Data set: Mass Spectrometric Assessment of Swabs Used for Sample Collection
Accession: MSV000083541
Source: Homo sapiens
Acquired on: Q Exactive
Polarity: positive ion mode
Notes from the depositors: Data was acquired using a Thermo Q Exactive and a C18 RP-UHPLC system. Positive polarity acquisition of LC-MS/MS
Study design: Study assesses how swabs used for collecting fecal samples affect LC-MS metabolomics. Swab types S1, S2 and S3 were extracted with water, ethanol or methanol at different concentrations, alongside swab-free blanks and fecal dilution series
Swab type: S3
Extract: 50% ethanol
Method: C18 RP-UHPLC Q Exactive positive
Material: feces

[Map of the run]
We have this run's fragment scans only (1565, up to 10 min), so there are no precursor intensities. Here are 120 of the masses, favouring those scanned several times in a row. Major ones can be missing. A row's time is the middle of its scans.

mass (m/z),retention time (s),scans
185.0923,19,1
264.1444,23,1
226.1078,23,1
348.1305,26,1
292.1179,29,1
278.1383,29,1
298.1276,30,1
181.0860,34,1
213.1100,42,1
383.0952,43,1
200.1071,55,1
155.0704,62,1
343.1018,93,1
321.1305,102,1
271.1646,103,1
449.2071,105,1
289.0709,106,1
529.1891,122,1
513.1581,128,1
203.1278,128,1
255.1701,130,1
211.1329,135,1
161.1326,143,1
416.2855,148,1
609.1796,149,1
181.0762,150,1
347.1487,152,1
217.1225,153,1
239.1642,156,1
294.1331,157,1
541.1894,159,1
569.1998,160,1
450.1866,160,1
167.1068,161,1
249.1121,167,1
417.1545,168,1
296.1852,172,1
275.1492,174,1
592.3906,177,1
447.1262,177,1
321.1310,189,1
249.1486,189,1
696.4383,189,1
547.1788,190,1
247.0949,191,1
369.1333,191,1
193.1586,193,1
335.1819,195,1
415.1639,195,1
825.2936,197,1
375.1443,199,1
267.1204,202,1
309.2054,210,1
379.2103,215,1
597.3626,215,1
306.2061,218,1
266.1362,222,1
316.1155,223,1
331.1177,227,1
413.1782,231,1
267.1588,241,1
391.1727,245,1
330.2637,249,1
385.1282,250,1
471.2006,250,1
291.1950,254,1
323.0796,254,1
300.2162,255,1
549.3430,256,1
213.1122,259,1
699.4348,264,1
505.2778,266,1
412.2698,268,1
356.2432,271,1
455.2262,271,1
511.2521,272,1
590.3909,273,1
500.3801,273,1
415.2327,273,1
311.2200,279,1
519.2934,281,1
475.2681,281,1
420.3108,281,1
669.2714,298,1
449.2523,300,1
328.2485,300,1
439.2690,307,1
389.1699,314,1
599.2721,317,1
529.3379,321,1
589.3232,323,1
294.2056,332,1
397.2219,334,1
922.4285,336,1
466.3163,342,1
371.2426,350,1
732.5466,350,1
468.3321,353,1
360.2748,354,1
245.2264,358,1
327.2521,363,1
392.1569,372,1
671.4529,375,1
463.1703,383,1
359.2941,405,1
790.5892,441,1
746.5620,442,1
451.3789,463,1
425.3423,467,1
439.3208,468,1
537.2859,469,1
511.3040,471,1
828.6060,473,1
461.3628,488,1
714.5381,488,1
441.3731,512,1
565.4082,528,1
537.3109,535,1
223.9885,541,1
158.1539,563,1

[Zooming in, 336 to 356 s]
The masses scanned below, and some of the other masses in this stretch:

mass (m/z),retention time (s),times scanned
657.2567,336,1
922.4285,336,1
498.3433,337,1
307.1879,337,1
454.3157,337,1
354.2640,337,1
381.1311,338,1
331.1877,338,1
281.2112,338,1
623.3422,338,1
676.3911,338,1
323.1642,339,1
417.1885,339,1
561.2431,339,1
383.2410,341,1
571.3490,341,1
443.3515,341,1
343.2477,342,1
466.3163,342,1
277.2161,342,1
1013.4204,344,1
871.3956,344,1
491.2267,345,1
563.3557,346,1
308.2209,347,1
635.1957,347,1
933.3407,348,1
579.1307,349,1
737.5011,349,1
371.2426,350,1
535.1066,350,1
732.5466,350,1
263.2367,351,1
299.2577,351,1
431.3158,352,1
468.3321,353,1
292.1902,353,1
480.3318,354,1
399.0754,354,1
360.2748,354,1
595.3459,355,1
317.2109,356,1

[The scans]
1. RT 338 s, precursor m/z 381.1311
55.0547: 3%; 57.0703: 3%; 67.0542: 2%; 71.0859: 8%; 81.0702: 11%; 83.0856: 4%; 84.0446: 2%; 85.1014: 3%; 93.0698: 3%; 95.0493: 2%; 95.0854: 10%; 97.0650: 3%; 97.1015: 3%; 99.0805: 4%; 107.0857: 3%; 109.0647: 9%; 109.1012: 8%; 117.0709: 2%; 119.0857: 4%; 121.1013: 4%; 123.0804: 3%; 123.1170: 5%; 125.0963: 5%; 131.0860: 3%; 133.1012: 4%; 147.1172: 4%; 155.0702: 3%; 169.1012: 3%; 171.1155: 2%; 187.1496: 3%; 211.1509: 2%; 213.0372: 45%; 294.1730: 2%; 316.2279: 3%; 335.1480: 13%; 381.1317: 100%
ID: Fragment formulas: 213.0372 C7H10NaO6+, 109.1012 C8H13+, 109.0647 C7H9O+, 95.0854 C7H11+, 81.0702 C6H9+, 71.0859 C5H11+. Ion C20H22NaO6+, likely [M+Na]+ of C20H22O6; structure open.
Candidates for C20H22O6 [M+Na]+, with the chance of each: pinoresinol, COc1cc(C2OCC3C(c4ccc(O)c(OC)c4)OCC23)ccc1O (14%) | Columbin, CC12CC(c3ccoc3)OC(=O)C1CCC1(C)C2C2C=CC1(O)C(=O)O2 (4%) | other (82%)

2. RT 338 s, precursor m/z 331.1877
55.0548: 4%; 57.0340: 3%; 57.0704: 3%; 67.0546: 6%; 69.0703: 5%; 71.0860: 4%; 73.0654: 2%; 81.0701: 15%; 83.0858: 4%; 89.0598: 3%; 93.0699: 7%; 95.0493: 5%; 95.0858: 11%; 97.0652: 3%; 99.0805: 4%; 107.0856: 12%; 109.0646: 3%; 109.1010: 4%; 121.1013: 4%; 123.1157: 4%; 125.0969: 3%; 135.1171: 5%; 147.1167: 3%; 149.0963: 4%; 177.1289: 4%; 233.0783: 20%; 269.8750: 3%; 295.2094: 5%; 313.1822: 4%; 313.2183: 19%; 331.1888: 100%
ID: Fragments: 233.0783 C11H14NaO4+, 107.0856 C8H11+, 95.0858 C7H11+, 93.0699 C7H9+, 81.0701 C6H9+, 67.0546 C5H7+. Ion C18H28NaO4+, likely [M+Na]+ of C18H28O4; structure open.

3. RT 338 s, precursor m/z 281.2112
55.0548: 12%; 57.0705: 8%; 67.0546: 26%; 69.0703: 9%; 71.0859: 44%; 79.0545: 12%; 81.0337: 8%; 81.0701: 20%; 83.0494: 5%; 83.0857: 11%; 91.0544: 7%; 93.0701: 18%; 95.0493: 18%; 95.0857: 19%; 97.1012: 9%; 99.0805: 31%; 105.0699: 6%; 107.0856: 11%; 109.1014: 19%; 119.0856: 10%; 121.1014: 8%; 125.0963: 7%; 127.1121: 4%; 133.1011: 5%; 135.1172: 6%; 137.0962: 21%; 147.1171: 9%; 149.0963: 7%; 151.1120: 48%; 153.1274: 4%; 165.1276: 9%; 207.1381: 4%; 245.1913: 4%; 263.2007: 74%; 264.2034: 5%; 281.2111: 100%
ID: Assigned product ions: 263.2007 C17H27O2+, 151.1120 C10H15O+. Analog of FA 18:2;O; mass difference -16.0313, -CH4. That gives C17H28O3 ([M+H]+). Treat the relationship as a lead only.

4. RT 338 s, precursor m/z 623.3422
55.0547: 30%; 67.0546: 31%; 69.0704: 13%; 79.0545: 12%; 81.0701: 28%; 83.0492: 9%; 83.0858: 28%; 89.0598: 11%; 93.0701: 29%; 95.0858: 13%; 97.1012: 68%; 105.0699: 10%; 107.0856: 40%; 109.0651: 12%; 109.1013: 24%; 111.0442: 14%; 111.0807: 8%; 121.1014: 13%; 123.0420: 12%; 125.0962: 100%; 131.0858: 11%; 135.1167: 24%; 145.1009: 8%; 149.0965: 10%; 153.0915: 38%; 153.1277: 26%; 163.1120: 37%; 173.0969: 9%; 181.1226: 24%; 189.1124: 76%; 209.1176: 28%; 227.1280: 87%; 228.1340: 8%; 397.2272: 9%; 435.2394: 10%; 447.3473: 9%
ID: By mass alone: 163.1120 C11H15O+, 125.0962 C8H13O+, 107.0856 C8H11+, 97.1012 C7H13+, 67.0546 C5H7+. Tentative formulas, best first: C33H51O11+ 0.73. If right, neutral C33H50O11, [M+H]+. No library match.

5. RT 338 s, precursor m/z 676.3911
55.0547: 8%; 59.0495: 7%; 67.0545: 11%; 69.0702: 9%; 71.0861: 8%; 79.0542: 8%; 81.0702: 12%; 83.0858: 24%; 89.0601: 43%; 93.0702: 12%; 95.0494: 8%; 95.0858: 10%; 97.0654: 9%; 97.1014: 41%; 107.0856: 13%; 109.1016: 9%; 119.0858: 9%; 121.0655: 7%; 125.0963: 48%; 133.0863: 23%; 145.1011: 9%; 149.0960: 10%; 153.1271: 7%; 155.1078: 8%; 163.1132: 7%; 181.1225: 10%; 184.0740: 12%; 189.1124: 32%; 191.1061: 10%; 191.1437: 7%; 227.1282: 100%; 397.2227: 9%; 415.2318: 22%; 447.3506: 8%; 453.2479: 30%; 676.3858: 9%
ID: Fragment formulas: 453.2479 C24H37O8+, 227.1282 C12H19O4+, 189.1124 C9H17O4+, 125.0963 C8H13O+, 97.1014 C7H13+, 89.0601 C4H9O2+. Ion C33H58NO13+, likely [M+NH4]+ of C33H54O13; structure open.

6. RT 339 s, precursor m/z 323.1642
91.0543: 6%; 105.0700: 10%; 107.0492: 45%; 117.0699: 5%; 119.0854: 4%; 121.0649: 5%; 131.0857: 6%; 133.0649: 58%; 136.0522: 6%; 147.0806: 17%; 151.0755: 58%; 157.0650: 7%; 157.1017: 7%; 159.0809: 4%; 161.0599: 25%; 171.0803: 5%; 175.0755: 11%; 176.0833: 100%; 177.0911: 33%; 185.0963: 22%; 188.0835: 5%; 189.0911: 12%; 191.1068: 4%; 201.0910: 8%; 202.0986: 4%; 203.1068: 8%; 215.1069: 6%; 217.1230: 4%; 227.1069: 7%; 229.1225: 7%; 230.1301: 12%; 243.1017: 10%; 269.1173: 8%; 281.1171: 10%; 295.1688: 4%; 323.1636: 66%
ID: Assigned product ions: 151.0755 C9H11O2+, 133.0649 C9H9O+, 107.0492 C7H7O+. Level 4: C21H23O3+.

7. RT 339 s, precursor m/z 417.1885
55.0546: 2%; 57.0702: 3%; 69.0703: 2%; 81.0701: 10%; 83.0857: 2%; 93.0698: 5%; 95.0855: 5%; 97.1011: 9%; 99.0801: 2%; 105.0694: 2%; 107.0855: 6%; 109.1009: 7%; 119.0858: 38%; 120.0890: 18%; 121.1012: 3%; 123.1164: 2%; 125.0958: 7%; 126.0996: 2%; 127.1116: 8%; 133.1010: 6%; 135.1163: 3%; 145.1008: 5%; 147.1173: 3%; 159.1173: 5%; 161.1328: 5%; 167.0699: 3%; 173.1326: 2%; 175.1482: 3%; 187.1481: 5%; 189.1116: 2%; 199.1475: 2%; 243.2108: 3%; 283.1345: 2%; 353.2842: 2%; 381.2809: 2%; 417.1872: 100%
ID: Assigned product ions: 119.0858 C9H11+, 97.1011 C7H13+, 81.0701 C6H9+. Ion formula probably C21H30NaO7+.

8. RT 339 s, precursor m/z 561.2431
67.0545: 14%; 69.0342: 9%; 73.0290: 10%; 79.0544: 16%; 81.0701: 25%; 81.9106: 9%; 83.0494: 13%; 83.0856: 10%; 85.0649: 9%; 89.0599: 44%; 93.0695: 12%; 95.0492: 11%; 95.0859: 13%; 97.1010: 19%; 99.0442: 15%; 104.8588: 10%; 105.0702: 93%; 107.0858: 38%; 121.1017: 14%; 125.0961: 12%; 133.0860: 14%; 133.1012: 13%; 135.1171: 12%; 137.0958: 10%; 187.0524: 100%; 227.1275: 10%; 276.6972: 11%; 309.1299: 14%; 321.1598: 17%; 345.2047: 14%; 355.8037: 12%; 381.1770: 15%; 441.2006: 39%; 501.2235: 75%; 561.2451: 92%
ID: Precursor loses C2H4O2 to 501.2235. By mass alone: 107.0858 C8H11+, 105.0702 C8H9+, 97.1010 C7H13+, 89.0599 C4H9O2+, 81.0701 C6H9+. Possible markers: 89.0599 (polyethylene glycol unit). No formula scored well. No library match.

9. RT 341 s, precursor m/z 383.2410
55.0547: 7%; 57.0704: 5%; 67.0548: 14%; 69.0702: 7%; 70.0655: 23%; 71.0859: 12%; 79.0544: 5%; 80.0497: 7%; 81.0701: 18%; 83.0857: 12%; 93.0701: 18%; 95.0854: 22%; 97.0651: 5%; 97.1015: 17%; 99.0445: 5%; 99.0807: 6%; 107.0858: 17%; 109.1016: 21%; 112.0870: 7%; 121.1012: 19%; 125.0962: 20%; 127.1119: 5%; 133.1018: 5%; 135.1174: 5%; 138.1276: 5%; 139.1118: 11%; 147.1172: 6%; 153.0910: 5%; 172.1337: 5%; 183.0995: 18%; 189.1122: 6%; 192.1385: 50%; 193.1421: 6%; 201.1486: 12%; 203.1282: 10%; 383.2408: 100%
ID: By mass alone: 125.0962 C8H13O+, 121.1012 C9H13+, 109.1016 C8H13+, 95.0854 C7H11+, 70.0655 C4H8N+. Possible markers: 70.0655 (proline immonium). No formula scored well. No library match.

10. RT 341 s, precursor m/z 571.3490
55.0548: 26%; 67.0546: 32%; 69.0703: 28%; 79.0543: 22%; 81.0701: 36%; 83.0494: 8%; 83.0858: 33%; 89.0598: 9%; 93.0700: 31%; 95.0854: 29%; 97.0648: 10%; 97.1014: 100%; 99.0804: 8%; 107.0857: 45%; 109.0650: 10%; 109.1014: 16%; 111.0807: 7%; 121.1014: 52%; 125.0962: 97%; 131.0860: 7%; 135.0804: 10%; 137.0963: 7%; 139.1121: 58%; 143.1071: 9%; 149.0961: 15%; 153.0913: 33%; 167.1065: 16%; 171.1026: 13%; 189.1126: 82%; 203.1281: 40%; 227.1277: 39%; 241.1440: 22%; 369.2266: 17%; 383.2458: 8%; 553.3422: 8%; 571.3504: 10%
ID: Tentative formulas, best first: C30H51O10+ 0.68; C31H47N4O6+ 0.12. Assuming C30H51O10+: assigned ions: 189.1126 C9H17O4+, 139.1121 C9H15O+, 125.0962 C8H13O+, 97.1014 C7H13+. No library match.

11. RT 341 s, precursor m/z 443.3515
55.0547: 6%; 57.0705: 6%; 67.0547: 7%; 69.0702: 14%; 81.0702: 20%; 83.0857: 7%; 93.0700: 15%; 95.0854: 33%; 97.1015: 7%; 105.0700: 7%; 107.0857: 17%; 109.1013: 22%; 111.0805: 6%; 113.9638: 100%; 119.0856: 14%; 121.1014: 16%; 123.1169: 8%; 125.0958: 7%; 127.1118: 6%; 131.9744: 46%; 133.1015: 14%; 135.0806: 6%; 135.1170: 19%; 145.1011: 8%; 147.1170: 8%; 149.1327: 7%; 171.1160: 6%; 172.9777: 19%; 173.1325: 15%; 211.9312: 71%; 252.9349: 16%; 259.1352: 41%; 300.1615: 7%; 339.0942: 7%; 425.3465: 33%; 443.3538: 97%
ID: Composition C29H47O3+; not identified further. A better scan would help confirm this.

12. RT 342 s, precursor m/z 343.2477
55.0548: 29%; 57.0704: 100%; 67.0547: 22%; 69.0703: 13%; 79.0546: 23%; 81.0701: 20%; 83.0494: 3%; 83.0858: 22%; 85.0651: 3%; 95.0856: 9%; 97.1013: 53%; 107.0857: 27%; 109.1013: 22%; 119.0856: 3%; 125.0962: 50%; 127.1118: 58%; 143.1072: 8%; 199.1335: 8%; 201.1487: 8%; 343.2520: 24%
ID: Ion formula probably C19H35O5+.

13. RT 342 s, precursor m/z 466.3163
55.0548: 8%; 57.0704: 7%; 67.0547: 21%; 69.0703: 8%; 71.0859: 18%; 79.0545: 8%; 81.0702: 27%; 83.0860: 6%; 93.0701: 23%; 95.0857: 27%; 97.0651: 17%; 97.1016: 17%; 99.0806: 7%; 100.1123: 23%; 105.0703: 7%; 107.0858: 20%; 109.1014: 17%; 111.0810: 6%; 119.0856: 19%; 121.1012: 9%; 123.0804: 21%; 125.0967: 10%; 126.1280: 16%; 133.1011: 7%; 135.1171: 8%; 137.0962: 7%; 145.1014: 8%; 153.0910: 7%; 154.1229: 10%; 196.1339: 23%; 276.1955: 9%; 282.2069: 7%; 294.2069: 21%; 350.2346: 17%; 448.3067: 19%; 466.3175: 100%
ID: Assigned ions: 95.0857 C7H11+, 81.0702 C6H9+. Composition C26H44NO6+; not identified further.

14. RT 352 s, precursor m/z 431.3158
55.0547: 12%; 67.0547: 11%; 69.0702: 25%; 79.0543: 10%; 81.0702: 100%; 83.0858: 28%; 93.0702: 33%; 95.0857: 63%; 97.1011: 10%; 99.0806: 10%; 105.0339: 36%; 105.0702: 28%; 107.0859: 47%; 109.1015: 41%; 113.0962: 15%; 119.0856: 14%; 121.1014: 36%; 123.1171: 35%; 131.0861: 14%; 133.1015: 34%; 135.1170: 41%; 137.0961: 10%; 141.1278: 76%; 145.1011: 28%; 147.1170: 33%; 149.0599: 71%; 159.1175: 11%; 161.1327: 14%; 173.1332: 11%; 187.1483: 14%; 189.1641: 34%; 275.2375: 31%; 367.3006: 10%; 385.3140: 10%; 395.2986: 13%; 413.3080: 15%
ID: Composition C27H43O4+; not identified further.

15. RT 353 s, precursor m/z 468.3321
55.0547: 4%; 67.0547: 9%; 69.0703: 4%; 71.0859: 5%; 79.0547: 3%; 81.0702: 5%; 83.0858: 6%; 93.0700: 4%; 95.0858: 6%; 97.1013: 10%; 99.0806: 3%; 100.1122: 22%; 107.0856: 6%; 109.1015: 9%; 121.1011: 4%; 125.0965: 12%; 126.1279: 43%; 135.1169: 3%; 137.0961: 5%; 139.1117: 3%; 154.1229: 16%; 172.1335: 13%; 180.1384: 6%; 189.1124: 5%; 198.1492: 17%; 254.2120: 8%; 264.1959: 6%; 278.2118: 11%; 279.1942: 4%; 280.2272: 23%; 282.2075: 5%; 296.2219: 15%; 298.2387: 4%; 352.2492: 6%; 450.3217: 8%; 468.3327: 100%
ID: Fragments: 280.2272 C17H30NO2+, 198.1492 C11H20NO2+, 126.1279 C8H16N+, 100.1122 C6H14N+. Ion formula probably C26H46NO6+.

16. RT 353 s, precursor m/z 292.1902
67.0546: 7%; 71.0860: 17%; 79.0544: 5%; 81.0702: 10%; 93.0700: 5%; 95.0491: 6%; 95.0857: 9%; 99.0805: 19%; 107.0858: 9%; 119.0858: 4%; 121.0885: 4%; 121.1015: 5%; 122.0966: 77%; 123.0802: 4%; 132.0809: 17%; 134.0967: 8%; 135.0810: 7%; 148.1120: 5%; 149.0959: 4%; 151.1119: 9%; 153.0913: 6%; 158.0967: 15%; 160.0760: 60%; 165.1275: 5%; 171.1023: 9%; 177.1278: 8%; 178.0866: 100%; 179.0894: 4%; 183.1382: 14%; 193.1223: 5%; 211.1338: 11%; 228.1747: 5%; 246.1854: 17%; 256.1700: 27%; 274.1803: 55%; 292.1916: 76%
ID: Fragment formulas: 178.0866 C10H12NO2+, 160.0760 C10H10NO+, 122.0966 C8H12N+. Ion C17H26NO3+, likely [M+H]+ of C17H25NO3; structure open.

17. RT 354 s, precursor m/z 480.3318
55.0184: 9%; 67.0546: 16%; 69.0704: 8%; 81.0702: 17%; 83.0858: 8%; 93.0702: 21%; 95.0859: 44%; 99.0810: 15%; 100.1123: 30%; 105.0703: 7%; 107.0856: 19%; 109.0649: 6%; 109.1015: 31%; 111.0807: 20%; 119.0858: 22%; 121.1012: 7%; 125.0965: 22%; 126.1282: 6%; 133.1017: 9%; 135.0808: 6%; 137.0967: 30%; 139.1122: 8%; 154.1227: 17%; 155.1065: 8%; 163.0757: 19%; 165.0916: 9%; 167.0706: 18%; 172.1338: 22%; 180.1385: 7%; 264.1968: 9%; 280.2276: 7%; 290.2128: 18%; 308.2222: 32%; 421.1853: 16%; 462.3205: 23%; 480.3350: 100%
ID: Fragments: 308.2222 C18H30NO3+, 95.0859 C7H11+. Composition C27H46NO6+; not identified further.

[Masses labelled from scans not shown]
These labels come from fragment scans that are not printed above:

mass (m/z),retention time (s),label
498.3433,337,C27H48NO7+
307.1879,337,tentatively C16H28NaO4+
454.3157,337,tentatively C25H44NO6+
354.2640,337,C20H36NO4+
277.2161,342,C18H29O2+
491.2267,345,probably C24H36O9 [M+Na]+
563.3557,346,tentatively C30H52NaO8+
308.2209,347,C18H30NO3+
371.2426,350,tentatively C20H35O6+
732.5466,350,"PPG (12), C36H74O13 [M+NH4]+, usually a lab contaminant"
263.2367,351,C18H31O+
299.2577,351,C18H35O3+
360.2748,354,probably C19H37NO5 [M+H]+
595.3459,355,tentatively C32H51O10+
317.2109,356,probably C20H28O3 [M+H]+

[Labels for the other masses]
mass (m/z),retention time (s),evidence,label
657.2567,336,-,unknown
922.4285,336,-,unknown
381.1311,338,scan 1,probably C20H22O6 [M+Na]+
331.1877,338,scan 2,probably C18H28O4 [M+Na]+
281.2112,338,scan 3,probably C17H28O3 [M+H]+
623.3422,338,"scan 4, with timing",probably [M+H-2H2O]+ of the molecule that gives 676.3911 (C33H54O13)
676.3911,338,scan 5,probably C33H54O13 [M+NH4]+
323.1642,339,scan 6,C21H23O3+
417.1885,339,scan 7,tentatively C21H30NaO7+
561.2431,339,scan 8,unknown
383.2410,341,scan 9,unknown
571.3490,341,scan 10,unknown
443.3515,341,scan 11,probably C29H47O3+
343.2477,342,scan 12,tentatively C19H35O5+
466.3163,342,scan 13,C26H44NO6+
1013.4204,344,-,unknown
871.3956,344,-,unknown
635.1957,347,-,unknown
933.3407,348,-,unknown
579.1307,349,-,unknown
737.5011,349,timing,"probably [M+Na]+ of the molecule that gives 732.5466 (PPG (12)), usually a lab contaminant"
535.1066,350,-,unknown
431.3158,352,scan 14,C27H43O4+
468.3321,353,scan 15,tentatively C26H46NO6+
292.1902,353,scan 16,probably C17H25NO3 [M+H]+
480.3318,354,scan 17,C27H46NO6+
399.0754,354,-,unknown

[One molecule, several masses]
- At 338 s, 2 masses probably come from one molecule, C33H54O13: 676.3911 [M+NH4]+ and 623.3422 [M+H-2H2O]+.
- At 350 s, 2 masses probably come from one molecule, PPG (12) (C36H74O13), usually a lab contaminant: 732.5466 [M+NH4]+ and 737.5011 [M+Na]+.